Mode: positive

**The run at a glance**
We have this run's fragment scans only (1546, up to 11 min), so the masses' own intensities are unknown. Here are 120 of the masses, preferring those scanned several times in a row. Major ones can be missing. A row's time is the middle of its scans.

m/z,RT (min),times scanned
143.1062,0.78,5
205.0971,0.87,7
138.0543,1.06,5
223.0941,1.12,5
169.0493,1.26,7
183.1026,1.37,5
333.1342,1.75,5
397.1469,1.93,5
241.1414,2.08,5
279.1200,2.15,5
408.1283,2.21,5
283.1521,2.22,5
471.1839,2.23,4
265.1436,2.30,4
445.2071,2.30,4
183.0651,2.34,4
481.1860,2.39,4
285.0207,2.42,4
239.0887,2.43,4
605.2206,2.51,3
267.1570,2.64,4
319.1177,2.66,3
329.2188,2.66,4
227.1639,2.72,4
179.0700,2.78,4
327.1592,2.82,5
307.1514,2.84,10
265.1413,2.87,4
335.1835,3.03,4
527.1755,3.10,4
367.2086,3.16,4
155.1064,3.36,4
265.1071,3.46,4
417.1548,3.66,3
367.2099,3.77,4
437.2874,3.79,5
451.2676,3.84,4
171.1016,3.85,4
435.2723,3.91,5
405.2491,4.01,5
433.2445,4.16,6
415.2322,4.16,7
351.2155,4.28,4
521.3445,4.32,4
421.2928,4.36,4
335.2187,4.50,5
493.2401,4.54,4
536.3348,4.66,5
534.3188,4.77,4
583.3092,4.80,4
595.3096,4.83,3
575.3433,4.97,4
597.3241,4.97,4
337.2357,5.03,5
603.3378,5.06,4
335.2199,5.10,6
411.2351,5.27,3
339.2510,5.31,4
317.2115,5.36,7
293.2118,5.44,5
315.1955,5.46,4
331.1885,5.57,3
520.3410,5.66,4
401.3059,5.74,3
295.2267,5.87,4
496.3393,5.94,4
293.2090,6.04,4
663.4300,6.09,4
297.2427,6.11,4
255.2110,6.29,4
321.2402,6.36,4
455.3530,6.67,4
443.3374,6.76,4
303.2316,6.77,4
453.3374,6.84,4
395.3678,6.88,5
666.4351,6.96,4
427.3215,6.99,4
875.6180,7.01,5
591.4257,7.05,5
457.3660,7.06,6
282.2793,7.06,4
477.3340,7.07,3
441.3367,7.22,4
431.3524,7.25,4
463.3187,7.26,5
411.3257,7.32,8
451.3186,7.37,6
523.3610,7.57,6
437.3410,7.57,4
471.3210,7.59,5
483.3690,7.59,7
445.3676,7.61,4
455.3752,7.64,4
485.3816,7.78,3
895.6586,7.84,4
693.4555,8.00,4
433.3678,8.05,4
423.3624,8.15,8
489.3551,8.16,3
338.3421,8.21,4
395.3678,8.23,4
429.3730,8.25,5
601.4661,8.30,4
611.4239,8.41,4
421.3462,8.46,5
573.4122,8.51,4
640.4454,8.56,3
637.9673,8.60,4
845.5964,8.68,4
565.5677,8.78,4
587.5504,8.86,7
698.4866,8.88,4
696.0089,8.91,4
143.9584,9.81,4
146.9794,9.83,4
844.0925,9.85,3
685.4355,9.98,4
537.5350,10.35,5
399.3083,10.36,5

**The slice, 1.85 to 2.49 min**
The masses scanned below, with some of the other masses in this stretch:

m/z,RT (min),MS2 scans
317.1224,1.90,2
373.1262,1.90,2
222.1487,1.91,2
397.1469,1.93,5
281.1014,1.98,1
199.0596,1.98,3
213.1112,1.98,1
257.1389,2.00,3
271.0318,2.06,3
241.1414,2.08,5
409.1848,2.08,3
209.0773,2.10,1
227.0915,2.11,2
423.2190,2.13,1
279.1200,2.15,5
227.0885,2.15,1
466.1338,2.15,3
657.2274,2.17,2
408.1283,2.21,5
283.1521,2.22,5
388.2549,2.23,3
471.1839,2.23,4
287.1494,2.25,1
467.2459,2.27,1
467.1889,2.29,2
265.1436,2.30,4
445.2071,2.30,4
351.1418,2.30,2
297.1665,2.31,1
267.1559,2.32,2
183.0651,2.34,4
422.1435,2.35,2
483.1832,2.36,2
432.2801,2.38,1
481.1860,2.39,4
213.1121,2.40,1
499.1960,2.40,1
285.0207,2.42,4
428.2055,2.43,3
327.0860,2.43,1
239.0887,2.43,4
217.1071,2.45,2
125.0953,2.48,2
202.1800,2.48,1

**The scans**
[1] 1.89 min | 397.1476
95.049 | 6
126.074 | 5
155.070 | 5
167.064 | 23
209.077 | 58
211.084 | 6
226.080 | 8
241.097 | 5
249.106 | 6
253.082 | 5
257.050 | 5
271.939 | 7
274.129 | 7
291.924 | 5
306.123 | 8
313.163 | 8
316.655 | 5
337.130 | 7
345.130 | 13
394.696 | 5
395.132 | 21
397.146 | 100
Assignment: Best ion formula, uncertain: C17H26NaO9+. This scan alone may not settle the call.

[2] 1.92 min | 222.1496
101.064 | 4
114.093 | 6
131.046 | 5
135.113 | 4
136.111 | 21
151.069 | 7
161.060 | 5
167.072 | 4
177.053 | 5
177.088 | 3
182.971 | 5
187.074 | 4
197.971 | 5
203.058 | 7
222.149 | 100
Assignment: Composition C13H20NO2+; not identified further. This scan alone may not settle the call.

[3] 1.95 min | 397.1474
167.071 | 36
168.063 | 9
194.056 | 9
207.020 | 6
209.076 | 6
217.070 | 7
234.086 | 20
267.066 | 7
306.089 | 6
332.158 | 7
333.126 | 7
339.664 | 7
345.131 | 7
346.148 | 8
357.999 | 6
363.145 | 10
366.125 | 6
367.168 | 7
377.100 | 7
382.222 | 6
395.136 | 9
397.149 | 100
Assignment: Best ion formula, uncertain: C17H26NaO9+. This scan alone may not settle the call.

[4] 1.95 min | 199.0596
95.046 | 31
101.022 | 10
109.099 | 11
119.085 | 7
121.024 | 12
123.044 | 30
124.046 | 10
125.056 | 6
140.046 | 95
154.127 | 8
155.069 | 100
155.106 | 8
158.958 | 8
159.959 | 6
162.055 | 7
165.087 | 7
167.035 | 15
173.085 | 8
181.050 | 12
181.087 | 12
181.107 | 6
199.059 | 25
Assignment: Tentatively Syringic acid, COc1cc(C(=O)O)cc(OC)c1O (C9H10O5, [M+H]+). Class: Benzene and substituted derivatives.
Peaks: 101.022 C4H5O3+ (loss of C5H6O2) | 123.044 C7H7O2+ (loss of C2H4O3) | 140.046 C7H8O3+• | 155.069 C8H11O3+ (loss of CO2) | 199.059 precursor
Possible structures for C9H10O5 [M+H]+ (probability): Syringic acid, COc1cc(C(=O)O)cc(OC)c1O, p=55% | 3-Hydroxy-4,5-dimethoxybenzoic acid, COc1cc(C(=O)O)cc(O)c1OC, p=23% | other, p=22%

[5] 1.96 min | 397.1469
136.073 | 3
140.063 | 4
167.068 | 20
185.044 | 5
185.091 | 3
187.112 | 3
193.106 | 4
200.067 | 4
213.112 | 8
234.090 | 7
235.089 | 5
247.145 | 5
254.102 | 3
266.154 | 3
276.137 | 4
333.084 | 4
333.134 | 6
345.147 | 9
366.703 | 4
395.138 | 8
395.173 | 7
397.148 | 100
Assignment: Best ion formula, uncertain: C17H26NaO9+. This scan alone may not settle the call.

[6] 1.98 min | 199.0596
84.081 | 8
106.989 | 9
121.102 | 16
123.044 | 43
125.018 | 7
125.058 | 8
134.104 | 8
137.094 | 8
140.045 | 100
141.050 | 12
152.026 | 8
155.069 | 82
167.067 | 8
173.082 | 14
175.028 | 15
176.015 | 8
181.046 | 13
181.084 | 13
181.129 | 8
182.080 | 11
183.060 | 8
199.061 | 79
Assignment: Composition C9H11O5+; not identified further.

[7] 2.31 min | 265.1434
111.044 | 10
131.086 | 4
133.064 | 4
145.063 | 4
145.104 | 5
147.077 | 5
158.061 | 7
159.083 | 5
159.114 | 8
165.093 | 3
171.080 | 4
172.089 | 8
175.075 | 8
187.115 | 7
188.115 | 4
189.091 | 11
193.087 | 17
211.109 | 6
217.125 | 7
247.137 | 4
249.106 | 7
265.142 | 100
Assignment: Composition C15H21O4+; not identified further.

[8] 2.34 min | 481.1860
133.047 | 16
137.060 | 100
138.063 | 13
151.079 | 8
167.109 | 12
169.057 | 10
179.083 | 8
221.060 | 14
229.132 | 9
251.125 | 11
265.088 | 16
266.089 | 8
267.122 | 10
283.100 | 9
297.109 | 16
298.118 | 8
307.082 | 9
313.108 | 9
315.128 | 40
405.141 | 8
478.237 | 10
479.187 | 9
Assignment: Best ion formula, uncertain: C27H29O8+. This scan alone may not settle the call.

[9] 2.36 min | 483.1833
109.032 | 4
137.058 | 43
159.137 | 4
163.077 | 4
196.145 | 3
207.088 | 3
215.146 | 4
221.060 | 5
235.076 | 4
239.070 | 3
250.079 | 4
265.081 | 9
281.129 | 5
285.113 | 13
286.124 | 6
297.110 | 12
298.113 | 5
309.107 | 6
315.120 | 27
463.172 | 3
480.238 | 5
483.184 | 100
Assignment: Best ion formula, uncertain: C21H32NaO11+. This ion alone may not settle the call.

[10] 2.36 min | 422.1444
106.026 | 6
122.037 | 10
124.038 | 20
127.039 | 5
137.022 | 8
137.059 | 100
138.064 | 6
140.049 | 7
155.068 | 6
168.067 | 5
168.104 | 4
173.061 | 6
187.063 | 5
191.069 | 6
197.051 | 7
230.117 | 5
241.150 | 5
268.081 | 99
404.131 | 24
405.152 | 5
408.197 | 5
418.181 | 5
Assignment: Best ion formula, uncertain: C20H24NO9+.
Peaks: 124.038 C6H6NO2+ | 127.039 C6H7O3+ | 137.022 C7H5O3+ | 137.059 C8H9O2+ | 140.049 C10H6N+ | 191.069 C11H11O3+ | 230.117 C14H16NO2+ | 268.081 C12H14NO6+ | 404.131 C20H22NO8+ (loss of H2O)

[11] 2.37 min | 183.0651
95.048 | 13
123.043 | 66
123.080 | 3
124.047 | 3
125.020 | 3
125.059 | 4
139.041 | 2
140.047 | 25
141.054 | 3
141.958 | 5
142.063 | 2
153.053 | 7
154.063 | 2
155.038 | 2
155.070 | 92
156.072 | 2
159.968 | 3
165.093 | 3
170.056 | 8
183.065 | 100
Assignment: Tentatively Syringaldehyde, COc1cc(C=O)cc(OC)c1O (C9H10O4, [M+H]+). Class: Phenols.
Peaks: 123.043 C7H7O2+ (loss of C2H4O2) | 125.059 C7H9O2+ (loss of C2H2O2) | 140.047 C7H8O3+• | 155.070 C8H11O3+ (loss of CO) | 183.065 precursor
Possible structures for C9H10O4 [M+H]+ (probability): Syringaldehyde, COc1cc(C=O)cc(OC)c1O, p=70% | other, p=30%

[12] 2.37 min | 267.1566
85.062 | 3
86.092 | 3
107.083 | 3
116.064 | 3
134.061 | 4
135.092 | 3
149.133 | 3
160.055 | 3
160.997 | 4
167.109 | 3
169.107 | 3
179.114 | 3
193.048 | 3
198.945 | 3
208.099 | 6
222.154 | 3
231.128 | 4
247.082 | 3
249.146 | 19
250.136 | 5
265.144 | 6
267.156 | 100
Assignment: Best ion formula, uncertain: C13H24NaO4+. This scan alone may not settle the call.

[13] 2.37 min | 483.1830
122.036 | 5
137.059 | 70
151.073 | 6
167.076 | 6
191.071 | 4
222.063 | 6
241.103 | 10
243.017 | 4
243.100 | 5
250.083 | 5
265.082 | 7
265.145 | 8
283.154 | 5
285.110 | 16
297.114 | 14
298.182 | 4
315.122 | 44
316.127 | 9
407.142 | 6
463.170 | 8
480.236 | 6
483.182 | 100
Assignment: Tentatively CC(CCc1ccc(O)cc1)OC1OC(COC2OCC(O)(CO)C2O)C(O)C(O)C1O or a related isomer (C21H32O11, [M+Na]+). This ion alone may not settle the call.
Peaks: 137.059 C8H9O2+ | 151.073 C7H12NaO2+ | 243.100 C13H16NaO3+ | 283.154 C15H23O5+ | 285.110 C15H18NaO4+ | 315.122 C18H19O5+ | 483.182 precursor

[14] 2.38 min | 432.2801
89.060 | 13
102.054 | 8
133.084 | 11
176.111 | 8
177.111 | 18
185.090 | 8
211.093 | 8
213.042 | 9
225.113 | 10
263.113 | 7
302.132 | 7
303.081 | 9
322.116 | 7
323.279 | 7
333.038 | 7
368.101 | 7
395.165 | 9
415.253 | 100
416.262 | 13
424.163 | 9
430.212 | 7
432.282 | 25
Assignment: Best ion formula, uncertain: C18H42NO10+. This ion alone may not settle the call.
Peaks: 89.060 C4H9O2+ | 177.111 C8H17O4+ | 415.253 C18H39O10+ (loss of NH3) | 432.282 precursor

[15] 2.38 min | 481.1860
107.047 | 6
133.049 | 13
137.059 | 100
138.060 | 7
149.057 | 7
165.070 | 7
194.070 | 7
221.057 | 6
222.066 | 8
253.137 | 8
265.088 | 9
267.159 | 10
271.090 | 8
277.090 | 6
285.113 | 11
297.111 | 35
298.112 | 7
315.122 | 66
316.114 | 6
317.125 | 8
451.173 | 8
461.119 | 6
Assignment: Best ion formula, uncertain: C27H29O8+. This scan alone may not settle the call.
Peaks: 133.049 C5H9O4+ | 137.059 C8H9O2+ | 165.070 C13H9+ | 267.159 C15H23O4+ | 277.090 C11H17O8+ | 285.113 C17H17O4+ | 297.111 C18H17O4+ | 315.122 C18H19O5+ | 451.173 C26H27O7+ (loss of CH2O)

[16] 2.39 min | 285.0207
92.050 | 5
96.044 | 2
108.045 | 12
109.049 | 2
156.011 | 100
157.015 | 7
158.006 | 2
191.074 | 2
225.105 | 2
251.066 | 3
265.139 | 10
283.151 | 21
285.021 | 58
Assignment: Tentatively Sulfaclozine, Nc1ccc(S(=O)(=O)Nc2cncc(Cl)n2)cc1 or a related isomer (C10H9ClN4O2S, [M+H]+). Class: Benzene and substituted derivatives. This scan alone may not settle the call.
Peaks: 92.050 C6H6N+ | 108.045 C6H6NO+ | 156.011 C6H6NO2S+ | 285.021 precursor

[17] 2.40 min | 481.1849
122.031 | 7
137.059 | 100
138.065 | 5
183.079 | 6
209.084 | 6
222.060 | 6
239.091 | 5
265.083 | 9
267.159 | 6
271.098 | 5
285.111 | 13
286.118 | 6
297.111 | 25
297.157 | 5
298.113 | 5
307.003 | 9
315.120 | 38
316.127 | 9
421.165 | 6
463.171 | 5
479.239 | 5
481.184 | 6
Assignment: Best ion formula, uncertain: C27H29O8+. This scan alone may not settle the call.
Peaks: 137.059 C8H9O2+ | 239.091 C12H15O5+ | 267.159 C15H23O4+ | 285.111 C17H17O4+ | 297.111 C18H17O4+ | 421.165 C25H25O6+ (loss of C2H4O2) | 481.184 precursor

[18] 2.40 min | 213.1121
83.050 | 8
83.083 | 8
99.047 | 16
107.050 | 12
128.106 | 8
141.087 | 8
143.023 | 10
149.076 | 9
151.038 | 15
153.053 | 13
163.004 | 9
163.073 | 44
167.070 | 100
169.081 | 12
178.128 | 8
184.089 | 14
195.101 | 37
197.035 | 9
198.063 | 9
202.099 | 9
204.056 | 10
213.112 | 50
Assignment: Composition C11H17O4+; not identified further.
Peaks: 83.050 C5H7O+ | 107.050 C7H7O+ | 151.038 C8H7O3+ | 153.053 C8H9O3+ (loss of C3H8O) | 167.070 C9H11O3+ (loss of C2H6O) | 195.101 C11H15O3+ (loss of H2O) | 213.112 precursor
Possible structures for C11H16O4 [M+H]+ (probability): 4-(3-hydroxypropyl)-2,6-dimethoxyphenol, COc1cc(CCCO)cc(OC)c1O, p=15% | 4-(2-hydroxypropyl)-2,5-dimethoxyphenol, COc1cc(CC(C)O)c(OC)cc1O, p=4% | 2-(2-hydroxypropyl)-4,5-dimethoxyphenol, COc1cc(O)c(CC(C)O)cc1OC, p=4% | 2-(3-hydroxypropyl)-3,5-dimethoxyphenol, COc1cc(O)c(CCCO)c(OC)c1, p=4% | other, p=73%

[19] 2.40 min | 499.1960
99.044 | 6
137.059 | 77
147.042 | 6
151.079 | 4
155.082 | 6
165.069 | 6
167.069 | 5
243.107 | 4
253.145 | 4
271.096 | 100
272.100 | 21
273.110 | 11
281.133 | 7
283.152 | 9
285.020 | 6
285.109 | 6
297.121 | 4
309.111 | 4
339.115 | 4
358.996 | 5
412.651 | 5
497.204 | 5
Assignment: Likely formula C27H30O9 ([M+H]+, ion C27H31O9+).
Peaks: 99.044 C5H7O2+ | 137.059 C8H9O2+ | 165.069 C13H9+ | 243.107 C8H19O8+ | 271.096 C16H15O4+ | 283.152 C15H23O5+
Possible structures for C27H30O9 [M+H]+ (probability): COc1cc(CCc2cc(OC)c3c(c2)OC(c2cc(OC)c(O)c(OC)c2)C(CO)O3)ccc1O, p=15% | other, p=85%

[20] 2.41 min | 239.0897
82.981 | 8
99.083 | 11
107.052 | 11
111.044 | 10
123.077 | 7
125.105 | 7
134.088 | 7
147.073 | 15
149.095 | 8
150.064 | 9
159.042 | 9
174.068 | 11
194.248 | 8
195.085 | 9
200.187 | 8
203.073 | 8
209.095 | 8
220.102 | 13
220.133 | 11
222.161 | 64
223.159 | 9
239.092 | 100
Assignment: Small ions: 111.044 C6H7O2+.

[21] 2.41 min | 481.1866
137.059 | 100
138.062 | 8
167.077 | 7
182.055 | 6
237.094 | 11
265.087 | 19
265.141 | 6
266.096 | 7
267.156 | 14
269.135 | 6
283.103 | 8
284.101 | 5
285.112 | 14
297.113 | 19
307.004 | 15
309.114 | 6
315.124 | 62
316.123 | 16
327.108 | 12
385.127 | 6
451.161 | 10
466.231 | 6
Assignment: Best ion formula, uncertain: C27H29O8+. This scan alone may not settle the call.
Peaks: 137.059 C8H9O2+ | 285.112 C17H17O4+ | 316.123 C25H16+• | 327.108 C15H19O8+ | 385.127 C21H21O7+ (loss of C6H8O)

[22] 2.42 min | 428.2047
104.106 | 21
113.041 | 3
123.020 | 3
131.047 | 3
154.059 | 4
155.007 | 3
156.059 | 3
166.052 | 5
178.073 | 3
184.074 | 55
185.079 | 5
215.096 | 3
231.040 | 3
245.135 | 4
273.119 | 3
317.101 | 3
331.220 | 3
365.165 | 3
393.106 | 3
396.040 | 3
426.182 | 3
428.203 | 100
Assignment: Best ion formula, uncertain: C17H35NO9P+. This scan alone may not settle the call.

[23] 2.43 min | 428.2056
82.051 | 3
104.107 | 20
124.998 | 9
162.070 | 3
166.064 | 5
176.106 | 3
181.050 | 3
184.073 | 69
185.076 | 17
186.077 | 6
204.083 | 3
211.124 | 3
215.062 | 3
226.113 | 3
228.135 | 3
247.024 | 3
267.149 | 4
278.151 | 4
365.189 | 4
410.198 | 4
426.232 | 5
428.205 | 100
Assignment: Tentatively the lipid LPC 9:1;O2 (C17H34NO9P, [M+H]+). This scan alone may not settle the call.
Peaks: 104.107 C5H14NO+ | 184.073 C5H15NO4P+ | 228.135 C8H23NO4P+ | 278.151 C12H25NO4P+ | 428.205 precursor

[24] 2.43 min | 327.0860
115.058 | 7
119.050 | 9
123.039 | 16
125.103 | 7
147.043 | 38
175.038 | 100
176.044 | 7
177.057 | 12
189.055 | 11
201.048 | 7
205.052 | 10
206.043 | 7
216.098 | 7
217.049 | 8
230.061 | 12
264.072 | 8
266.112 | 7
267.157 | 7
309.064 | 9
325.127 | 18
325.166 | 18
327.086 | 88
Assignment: Composition C18H15O6+; not identified further.
Peaks: 147.043 C9H7O2+ | 175.038 C10H7O3+ | 189.055 C11H9O3+ | 217.049 C12H9O4+ | 327.086 precursor

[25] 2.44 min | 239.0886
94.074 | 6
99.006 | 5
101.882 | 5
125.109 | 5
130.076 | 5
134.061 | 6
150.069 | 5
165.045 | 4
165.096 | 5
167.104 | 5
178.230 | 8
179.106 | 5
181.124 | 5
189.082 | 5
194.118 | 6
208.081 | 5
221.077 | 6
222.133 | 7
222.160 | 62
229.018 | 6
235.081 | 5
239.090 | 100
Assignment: Best ion formula, uncertain: C10H16NaO5+. This scan alone may not settle the call.

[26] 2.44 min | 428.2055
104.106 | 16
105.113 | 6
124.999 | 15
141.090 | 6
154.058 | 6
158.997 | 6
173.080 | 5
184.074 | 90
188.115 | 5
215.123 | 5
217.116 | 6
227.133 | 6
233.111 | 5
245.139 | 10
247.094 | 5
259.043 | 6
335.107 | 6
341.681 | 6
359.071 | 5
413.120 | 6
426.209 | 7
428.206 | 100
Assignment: Tentatively the lipid LPC 9:1;O2 (C17H34NO9P, [M+H]+). This scan alone may not settle the call.
Peaks: 124.999 C2H6O4P+ | 173.080 C8H13O4+ | 184.074 C5H15NO4P+ | 245.139 C12H21O5+ | 247.094 C7H20O7P+ | 428.206 precursor

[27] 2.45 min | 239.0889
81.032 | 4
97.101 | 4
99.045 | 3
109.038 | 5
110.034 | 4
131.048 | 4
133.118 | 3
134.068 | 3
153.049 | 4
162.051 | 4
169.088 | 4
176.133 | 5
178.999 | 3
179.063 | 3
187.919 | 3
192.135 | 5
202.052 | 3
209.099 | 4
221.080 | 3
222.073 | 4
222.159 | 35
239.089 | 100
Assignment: Best ion formula, uncertain: C10H16NaO5+. This scan alone may not settle the call.

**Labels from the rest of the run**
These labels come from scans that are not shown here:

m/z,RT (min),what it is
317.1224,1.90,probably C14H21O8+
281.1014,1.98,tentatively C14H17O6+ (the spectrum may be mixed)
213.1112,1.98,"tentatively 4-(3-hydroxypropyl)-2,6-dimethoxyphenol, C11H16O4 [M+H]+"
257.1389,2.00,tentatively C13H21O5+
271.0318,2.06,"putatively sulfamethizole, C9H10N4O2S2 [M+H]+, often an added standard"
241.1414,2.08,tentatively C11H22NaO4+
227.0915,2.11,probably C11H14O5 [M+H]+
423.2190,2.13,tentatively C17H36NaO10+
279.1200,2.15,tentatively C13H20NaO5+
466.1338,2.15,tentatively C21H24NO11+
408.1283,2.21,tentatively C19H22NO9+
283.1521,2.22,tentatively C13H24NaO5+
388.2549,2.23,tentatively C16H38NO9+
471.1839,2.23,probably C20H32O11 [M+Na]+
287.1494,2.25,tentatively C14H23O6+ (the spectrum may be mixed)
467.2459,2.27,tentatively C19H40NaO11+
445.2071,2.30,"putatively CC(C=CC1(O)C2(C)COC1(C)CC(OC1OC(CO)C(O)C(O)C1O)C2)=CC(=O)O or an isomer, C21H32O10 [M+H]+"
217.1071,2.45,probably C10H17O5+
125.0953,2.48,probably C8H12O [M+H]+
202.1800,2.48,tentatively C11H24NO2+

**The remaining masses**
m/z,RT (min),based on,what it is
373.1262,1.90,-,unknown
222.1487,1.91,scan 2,probably C13H20NO2+
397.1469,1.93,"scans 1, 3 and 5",tentatively C17H26NaO9+
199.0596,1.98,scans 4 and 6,"tentatively Syringic acid, C9H10O5 [M+H]+"
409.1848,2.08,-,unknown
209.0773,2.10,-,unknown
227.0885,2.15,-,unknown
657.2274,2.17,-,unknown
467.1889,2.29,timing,probably [M+Na]+ of the molecule that gives 445.2071 (C21H32O10)
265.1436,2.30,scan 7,probably C15H21O4+
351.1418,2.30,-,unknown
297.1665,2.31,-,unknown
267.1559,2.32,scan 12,tentatively C13H24NaO4+
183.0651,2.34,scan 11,"tentatively Syringaldehyde, C9H10O4 [M+H]+"
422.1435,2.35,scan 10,tentatively C20H24NO9+
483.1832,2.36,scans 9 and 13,"tentatively CC(CCc1ccc(O)cc1)OC1OC(COC2OCC(O)(CO)C2O)C(O)C(O)C1O or an isomer, C21H32O11 [M+Na]+"
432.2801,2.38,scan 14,tentatively C18H42NO10+
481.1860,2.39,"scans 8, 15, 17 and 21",tentatively C27H29O8+
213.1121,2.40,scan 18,C11H17O4+
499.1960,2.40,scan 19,probably C27H30O9 [M+H]+
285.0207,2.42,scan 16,"tentatively Sulfaclozine or an isomer, C10H9ClN4O2S [M+H]+, often an added standard"
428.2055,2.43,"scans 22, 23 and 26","tentatively LPC 9:1;O2, C17H34NO9P [M+H]+"
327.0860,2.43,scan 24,C18H15O6+
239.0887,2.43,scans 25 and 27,tentatively C10H16NaO5+

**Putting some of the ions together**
- At 2.30 min, 2 masses probably come from one molecule, putatively CC(C=CC1(O)C2(C)COC1(C)CC(OC1OC(CO)C(O)C(O)C1O)C2)=CC(=O)O or an isomer (C21H32O10): 445.2071 [M+H]+ and 467.1889 [M+Na]+.